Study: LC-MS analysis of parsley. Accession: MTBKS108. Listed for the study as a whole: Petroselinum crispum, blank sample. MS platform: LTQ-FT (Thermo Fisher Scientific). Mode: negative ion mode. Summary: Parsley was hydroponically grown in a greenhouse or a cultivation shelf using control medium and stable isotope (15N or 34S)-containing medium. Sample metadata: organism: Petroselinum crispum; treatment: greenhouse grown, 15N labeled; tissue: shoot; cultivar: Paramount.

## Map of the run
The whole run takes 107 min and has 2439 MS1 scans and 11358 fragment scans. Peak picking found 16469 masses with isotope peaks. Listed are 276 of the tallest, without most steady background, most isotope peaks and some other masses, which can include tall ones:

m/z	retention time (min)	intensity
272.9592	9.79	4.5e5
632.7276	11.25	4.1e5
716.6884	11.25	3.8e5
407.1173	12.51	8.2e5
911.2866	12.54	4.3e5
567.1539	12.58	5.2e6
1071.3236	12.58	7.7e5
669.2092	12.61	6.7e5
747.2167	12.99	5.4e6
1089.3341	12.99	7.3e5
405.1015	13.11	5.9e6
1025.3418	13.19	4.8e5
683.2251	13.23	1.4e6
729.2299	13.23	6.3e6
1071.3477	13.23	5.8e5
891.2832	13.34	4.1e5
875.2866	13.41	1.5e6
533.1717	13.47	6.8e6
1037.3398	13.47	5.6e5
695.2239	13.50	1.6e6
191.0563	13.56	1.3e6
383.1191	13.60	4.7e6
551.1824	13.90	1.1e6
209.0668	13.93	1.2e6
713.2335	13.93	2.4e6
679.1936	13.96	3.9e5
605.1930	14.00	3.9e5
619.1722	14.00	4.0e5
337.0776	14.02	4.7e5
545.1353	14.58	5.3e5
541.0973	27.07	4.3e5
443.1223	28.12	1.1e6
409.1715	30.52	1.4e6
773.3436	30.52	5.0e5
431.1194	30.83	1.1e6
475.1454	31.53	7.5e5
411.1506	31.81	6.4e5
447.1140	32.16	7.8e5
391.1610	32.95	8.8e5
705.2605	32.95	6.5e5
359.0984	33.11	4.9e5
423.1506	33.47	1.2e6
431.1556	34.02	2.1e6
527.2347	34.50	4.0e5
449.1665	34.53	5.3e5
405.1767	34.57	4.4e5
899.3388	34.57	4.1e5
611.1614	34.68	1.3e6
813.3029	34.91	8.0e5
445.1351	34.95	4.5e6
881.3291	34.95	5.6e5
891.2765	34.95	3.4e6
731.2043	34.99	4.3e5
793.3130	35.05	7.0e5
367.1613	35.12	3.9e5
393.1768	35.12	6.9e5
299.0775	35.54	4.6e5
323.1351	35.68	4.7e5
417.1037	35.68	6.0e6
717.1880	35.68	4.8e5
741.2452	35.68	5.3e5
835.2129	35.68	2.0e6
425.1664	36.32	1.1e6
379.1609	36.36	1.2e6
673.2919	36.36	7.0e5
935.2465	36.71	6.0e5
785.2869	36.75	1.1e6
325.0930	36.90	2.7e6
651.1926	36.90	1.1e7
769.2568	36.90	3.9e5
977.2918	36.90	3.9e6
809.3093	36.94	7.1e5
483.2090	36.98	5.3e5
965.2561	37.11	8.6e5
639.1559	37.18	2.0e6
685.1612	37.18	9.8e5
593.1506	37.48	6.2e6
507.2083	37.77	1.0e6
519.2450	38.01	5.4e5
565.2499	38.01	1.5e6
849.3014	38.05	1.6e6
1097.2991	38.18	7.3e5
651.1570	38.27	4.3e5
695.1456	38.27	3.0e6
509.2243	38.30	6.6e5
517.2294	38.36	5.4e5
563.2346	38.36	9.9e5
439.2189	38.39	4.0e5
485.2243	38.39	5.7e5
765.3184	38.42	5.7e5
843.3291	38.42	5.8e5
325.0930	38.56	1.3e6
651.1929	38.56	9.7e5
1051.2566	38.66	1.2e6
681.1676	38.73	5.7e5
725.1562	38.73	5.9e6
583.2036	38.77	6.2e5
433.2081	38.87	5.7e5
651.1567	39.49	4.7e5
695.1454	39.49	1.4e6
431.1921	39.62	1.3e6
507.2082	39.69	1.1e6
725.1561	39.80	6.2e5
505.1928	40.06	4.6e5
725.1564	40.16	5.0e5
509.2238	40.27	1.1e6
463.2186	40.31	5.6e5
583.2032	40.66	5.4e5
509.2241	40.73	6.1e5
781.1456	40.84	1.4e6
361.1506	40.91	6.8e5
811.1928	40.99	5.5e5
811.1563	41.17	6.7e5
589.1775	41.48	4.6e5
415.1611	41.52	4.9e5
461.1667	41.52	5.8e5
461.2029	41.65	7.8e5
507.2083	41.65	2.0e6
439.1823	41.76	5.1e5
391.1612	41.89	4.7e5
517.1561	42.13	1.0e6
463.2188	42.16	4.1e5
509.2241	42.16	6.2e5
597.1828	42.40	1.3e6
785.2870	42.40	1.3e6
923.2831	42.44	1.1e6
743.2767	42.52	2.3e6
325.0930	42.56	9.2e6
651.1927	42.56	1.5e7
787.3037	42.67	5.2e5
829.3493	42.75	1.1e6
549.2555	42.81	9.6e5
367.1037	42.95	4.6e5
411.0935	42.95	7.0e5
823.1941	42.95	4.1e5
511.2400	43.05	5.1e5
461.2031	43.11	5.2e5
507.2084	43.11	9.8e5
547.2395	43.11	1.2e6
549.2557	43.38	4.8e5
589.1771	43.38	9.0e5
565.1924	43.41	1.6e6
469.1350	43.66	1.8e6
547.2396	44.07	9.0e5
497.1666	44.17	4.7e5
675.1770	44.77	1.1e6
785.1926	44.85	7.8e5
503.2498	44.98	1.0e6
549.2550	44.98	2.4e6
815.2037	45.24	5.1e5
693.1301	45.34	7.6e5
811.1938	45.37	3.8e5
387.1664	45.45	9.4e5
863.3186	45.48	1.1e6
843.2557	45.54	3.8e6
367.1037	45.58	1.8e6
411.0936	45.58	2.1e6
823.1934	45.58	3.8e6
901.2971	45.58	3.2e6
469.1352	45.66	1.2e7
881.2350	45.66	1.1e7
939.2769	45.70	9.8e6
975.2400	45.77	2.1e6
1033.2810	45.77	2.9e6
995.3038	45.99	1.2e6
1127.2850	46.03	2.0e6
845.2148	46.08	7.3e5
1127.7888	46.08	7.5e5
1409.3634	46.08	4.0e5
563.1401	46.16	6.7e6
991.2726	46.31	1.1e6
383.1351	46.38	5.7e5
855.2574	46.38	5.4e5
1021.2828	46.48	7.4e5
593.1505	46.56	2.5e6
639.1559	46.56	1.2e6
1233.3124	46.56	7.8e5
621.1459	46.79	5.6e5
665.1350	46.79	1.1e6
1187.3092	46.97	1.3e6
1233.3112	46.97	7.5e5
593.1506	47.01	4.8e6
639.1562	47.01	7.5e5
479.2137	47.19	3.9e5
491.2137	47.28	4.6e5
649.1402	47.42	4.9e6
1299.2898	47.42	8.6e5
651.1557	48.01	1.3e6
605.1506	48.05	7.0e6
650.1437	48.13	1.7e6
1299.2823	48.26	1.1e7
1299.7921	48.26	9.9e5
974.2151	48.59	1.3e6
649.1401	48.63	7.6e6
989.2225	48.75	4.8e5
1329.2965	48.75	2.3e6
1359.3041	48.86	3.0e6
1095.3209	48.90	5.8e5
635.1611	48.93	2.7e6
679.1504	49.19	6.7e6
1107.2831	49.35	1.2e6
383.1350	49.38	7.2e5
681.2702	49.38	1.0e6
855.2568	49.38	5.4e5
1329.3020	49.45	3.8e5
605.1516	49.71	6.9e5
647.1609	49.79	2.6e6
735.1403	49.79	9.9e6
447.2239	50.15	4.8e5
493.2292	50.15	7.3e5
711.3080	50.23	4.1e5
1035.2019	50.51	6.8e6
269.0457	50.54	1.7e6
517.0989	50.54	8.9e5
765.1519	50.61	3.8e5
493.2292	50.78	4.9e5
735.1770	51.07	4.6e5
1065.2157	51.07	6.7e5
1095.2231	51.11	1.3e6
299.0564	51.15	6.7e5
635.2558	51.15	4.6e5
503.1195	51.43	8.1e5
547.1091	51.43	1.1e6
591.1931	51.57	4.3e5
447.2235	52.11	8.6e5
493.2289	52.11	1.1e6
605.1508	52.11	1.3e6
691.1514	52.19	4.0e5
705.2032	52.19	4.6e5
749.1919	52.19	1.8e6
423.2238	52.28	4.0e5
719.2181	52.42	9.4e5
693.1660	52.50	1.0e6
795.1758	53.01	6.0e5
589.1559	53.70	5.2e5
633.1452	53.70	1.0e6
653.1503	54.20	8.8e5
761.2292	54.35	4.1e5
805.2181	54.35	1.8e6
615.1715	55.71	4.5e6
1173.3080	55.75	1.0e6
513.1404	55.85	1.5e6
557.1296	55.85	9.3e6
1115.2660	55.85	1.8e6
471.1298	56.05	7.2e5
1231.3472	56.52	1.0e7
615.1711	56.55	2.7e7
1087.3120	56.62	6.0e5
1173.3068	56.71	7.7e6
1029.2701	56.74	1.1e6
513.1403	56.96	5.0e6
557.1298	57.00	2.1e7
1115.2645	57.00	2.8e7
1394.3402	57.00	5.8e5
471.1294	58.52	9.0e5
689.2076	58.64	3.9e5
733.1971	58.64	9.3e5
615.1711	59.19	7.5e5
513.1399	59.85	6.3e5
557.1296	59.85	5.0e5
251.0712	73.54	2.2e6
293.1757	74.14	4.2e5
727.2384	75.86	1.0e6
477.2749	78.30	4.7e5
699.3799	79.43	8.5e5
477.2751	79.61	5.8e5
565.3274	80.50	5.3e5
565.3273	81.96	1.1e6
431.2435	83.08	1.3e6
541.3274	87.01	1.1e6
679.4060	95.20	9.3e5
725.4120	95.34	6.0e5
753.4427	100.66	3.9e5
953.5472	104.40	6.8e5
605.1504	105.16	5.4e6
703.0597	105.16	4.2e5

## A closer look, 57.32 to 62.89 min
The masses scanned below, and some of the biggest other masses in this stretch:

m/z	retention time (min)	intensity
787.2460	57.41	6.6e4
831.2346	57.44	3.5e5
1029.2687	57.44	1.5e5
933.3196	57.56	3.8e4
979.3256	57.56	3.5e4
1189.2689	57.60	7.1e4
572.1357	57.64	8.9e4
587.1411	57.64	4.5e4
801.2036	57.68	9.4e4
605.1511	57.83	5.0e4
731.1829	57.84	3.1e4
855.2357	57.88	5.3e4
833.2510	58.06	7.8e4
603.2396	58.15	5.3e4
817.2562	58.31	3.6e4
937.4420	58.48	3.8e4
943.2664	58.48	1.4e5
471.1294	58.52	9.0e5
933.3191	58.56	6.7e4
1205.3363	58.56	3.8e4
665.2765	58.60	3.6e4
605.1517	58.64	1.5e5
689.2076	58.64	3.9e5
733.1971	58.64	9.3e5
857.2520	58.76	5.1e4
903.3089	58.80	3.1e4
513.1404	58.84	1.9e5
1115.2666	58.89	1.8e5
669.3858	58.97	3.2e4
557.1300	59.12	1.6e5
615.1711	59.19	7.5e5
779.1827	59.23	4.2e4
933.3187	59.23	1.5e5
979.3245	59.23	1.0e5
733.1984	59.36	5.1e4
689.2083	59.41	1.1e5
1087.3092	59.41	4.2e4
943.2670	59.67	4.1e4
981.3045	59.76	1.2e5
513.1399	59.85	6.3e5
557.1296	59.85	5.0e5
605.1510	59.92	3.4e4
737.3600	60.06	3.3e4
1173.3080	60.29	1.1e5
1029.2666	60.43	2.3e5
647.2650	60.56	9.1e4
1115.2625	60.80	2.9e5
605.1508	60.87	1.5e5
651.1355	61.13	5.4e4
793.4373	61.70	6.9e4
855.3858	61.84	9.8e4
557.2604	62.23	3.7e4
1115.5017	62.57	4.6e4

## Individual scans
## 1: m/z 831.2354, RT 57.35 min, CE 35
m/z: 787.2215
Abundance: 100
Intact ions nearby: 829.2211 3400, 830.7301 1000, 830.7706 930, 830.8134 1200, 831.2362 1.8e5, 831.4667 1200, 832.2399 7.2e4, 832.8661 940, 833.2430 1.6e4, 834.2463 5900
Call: Best ion formula, uncertain: C39H43O20-. This scan alone may not settle the call. Some main peaks are unassigned, so the spectrum may be mixed.

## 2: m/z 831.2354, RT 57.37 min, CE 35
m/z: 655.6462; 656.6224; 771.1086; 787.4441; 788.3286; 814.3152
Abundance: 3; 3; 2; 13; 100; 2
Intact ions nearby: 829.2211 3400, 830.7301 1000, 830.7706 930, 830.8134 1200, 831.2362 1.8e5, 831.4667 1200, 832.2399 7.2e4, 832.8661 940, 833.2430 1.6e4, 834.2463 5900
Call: Best ion formula, uncertain: C39H43O20-. This scan alone may not settle the call. Some main peaks are unassigned, so the spectrum may be mixed.

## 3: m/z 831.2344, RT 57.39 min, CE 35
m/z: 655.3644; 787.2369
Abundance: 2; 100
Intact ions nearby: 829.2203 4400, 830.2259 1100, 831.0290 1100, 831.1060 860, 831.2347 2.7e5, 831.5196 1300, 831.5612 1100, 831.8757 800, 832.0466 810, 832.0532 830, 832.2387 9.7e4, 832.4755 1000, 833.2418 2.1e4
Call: Best ion formula, uncertain: C39H43O20-. This scan alone may not settle the call.

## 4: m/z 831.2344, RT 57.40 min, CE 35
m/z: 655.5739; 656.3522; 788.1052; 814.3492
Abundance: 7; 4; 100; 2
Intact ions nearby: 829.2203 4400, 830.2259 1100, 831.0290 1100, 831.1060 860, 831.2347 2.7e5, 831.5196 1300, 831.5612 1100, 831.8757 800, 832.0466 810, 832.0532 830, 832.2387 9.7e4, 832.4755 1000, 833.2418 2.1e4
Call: Best ion formula, uncertain: C39H43O20-. This scan alone may not settle the call. Some main peaks are unassigned, so the spectrum may be mixed.

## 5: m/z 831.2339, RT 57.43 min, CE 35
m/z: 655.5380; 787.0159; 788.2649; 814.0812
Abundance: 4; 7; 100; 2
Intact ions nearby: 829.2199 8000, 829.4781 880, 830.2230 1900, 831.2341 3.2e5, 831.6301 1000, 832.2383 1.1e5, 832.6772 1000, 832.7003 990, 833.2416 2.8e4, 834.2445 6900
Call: Best ion formula, uncertain: C39H43O20-. This scan alone may not settle the call. Some main peaks are unassigned, so the spectrum may be mixed.

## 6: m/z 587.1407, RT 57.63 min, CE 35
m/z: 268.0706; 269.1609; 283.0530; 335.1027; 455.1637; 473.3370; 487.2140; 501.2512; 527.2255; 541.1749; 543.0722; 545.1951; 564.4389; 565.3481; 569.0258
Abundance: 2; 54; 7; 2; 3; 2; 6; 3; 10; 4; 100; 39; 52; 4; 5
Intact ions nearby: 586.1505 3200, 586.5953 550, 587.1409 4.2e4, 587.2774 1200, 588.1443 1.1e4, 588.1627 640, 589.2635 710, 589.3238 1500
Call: Best ion formula, uncertain: C28H27O14-. This ion alone may not settle the call. Some main peaks are unassigned, so the spectrum may be mixed.

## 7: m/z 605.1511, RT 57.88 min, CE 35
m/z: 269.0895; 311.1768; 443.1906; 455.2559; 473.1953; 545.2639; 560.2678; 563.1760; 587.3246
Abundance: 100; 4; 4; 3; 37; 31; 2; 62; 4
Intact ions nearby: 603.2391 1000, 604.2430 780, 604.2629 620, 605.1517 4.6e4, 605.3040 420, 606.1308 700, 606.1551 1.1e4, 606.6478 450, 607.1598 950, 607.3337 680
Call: Best ion formula, uncertain: C28H29O15-. This scan alone may not settle the call. Some main peaks are unassigned, so the spectrum may be mixed.

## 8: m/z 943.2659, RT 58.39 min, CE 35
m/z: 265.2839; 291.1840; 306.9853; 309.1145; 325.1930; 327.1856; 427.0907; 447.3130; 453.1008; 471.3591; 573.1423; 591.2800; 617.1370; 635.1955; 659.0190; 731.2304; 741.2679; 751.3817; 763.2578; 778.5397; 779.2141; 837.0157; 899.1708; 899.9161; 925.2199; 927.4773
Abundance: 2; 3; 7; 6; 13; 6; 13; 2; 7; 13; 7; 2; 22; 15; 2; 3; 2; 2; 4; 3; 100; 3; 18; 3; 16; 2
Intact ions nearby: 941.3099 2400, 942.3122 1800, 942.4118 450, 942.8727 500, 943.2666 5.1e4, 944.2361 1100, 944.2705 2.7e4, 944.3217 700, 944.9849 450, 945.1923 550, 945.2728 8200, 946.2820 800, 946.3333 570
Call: Best ion formula, uncertain: C48H47O20-. This scan alone may not settle the call.
Assigned peaks: 309.1145 C19H17O4- | 573.1423 C31H25O11- | 617.1370 C25H29O18- | 635.1955 C30H35O15- | 779.2141 C46H35O12-

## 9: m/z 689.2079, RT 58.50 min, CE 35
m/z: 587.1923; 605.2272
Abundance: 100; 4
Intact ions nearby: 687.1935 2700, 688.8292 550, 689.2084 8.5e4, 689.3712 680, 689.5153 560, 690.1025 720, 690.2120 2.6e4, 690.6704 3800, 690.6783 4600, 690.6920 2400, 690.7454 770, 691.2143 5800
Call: Best ion formula, uncertain: C33H37O16-. This scan alone may not settle the call.

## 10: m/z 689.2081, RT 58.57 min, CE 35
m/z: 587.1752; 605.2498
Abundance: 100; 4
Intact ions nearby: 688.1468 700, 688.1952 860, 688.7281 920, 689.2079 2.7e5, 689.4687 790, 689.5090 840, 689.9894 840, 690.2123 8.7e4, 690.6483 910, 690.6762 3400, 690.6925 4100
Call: C33H37O16-; most likely C33H38O16 as [M-H]-. No structure assigned.
Assigned peaks: 587.1752 C29H31O13-

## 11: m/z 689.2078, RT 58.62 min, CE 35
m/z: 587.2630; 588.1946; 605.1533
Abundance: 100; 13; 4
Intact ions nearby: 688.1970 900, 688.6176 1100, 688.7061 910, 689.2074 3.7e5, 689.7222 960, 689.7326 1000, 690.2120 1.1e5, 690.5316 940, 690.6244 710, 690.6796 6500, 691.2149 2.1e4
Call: Best ion formula, uncertain: C33H37O16-. This scan alone may not settle the call. Some main peaks are unassigned, so the spectrum may be mixed.

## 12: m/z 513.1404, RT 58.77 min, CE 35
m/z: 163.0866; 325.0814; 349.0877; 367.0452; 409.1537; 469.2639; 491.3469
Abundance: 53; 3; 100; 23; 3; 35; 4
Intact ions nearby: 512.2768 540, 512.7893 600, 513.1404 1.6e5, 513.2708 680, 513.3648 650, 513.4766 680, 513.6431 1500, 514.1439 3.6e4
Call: C26H25O11-; most likely C26H26O11 as [M-H]-. No structure assigned. This scan alone may not settle the call.
Assigned peaks: 349.0877 C24H13O3- | 367.0452 C19H11O8-

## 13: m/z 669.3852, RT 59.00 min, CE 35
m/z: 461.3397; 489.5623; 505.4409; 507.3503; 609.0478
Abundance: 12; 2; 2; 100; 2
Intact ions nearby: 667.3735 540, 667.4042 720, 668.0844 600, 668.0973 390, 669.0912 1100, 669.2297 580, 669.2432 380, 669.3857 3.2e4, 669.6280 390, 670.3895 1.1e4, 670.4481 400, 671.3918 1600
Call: Best ion formula, uncertain: C35H57O12-.
Assigned peaks: 507.3503 C33H47O4-

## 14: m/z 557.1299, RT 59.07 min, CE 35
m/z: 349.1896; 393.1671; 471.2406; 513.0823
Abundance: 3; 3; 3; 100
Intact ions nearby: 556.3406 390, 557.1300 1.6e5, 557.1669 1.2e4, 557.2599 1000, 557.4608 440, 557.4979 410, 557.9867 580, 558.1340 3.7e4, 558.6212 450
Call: Tentative formulas, best first: C19H31N2O13P2- 0.08. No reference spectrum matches.

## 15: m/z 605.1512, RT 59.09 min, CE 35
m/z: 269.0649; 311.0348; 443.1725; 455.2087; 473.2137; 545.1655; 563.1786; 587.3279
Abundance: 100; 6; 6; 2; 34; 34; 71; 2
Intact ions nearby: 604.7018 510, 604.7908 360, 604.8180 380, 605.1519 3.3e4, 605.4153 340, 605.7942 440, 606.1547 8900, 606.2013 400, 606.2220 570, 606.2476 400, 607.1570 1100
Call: Ion formula C28H29O15-; adduct and structure open. This scan alone may not settle the call.

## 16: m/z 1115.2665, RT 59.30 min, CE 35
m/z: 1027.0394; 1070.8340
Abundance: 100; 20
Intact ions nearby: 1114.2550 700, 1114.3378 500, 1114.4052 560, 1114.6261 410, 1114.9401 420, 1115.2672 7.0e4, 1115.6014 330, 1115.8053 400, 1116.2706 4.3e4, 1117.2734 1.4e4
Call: Best ion formula, uncertain: C54H51O26-. Some main peaks are unassigned, so the spectrum may be mixed.

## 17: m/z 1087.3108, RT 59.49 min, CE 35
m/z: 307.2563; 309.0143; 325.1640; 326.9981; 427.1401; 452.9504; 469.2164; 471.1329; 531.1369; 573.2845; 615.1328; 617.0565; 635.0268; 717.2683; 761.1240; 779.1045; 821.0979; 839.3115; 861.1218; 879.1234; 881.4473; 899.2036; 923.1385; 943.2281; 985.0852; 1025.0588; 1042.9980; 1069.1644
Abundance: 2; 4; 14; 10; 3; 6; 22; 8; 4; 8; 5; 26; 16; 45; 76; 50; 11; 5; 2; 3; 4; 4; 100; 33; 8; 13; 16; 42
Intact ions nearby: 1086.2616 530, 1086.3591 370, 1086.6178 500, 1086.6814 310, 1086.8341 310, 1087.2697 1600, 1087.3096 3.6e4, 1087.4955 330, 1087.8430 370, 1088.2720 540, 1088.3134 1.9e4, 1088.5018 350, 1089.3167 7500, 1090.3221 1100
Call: Best ion formula, uncertain: C54H55O24-. This scan alone may not settle the call.

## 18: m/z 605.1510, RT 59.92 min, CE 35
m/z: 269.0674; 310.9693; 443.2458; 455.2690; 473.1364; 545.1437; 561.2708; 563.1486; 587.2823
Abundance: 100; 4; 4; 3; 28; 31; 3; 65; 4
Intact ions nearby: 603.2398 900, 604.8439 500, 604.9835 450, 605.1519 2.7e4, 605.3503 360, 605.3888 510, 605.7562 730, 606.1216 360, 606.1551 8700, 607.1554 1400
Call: Ion formula C28H29O15-; adduct and structure open. This scan alone may not settle the call. Some main peaks are unassigned, so the spectrum may be mixed.

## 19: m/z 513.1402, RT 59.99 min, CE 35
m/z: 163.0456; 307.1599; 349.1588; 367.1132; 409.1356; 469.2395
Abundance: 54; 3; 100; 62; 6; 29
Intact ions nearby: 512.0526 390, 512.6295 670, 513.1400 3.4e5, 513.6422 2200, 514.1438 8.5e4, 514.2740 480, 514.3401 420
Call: Tentative formulas, best first: C30H26ClN2O2S- 0.21. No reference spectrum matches.

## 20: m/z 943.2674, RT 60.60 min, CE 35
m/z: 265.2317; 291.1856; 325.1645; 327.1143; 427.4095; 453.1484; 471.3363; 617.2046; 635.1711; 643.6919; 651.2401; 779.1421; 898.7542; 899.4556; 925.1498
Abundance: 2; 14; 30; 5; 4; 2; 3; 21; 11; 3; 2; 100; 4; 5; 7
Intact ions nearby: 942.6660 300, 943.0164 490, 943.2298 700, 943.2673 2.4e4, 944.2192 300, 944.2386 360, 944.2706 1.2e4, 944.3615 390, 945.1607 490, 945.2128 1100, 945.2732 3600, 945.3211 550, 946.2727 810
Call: Best ion formula, uncertain: C48H47O20-. This scan alone may not settle the call.

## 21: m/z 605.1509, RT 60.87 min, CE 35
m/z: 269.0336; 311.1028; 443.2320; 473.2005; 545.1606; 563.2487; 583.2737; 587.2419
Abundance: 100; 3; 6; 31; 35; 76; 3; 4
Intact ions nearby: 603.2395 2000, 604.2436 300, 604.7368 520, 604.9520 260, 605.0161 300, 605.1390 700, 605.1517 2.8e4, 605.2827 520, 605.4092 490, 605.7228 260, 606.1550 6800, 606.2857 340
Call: Best ion formula, uncertain: C28H29O15-. This scan alone may not settle the call. Some main peaks are unassigned, so the spectrum may be mixed.

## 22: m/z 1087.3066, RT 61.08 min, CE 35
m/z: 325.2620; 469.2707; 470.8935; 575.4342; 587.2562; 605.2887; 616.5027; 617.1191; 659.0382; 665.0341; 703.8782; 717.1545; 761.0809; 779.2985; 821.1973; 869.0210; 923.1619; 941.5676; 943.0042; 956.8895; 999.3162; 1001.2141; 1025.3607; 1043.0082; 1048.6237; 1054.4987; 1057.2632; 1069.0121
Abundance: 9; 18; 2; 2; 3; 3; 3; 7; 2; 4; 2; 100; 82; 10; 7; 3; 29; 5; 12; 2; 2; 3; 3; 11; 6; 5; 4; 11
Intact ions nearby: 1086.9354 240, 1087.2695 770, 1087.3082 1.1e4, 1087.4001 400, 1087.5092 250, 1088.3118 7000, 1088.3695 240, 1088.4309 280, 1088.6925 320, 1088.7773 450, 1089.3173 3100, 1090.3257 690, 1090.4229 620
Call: Best ion formula, uncertain: C54H55O24-. This scan alone may not settle the call.

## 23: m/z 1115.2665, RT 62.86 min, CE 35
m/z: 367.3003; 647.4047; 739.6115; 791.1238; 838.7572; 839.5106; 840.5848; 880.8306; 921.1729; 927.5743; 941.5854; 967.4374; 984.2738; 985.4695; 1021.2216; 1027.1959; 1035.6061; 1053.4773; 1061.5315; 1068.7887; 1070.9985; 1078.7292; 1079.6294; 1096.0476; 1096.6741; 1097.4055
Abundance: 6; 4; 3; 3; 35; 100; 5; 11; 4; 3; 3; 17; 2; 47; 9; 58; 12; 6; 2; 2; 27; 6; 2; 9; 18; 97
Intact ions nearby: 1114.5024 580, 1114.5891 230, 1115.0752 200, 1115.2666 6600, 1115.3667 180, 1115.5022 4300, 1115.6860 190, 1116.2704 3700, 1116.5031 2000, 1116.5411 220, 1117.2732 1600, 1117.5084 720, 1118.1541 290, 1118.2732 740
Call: Best ion formula, uncertain: C54H51O26-. Some main peaks are unassigned, so the spectrum may be mixed.

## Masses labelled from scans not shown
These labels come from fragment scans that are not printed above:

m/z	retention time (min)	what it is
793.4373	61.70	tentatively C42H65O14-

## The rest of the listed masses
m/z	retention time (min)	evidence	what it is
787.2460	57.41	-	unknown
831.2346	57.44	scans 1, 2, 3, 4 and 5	tentatively C39H43O20- (the spectrum may be mixed)
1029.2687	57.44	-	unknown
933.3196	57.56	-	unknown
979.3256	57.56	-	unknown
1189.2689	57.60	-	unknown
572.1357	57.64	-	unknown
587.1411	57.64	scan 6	tentatively C28H27O14- (the spectrum may be mixed)
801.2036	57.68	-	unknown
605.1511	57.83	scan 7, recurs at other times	tentatively C28H29O15- (the spectrum may be mixed) (perhaps background, or a peak's tail)
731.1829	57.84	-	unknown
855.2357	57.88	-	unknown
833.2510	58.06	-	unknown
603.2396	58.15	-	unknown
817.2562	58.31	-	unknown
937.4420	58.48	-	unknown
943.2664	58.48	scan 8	tentatively C48H47O20-
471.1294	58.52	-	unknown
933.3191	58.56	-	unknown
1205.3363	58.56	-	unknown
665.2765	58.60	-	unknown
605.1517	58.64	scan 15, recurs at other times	probably C28H29O15- (perhaps background, or a peak's tail)
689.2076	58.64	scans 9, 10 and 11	probably C33H38O16 [M-H]-
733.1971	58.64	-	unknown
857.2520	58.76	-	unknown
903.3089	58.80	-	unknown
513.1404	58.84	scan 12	probably C26H26O11 [M-H]-
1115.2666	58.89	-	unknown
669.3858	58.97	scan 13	tentatively C35H57O12-
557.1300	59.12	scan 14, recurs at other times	unknown (perhaps background, or a peak's tail)
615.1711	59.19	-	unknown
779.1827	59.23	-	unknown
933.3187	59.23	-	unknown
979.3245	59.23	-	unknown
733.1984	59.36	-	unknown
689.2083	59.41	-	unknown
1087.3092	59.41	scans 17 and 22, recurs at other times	tentatively C54H55O24- (perhaps background, or a peak's tail)
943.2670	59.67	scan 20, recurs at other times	tentatively C48H47O20- (perhaps background, or a peak's tail)
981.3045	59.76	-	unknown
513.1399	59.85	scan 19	unknown
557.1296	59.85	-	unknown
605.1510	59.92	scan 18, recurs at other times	probably C28H29O15- (the spectrum may be mixed) (perhaps background, or a peak's tail)
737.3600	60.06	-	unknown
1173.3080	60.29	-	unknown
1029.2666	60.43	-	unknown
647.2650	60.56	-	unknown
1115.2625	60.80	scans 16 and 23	tentatively C54H51O26- (the spectrum may be mixed)
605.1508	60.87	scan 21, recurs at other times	tentatively C28H29O15- (the spectrum may be mixed) (perhaps background, or a peak's tail)
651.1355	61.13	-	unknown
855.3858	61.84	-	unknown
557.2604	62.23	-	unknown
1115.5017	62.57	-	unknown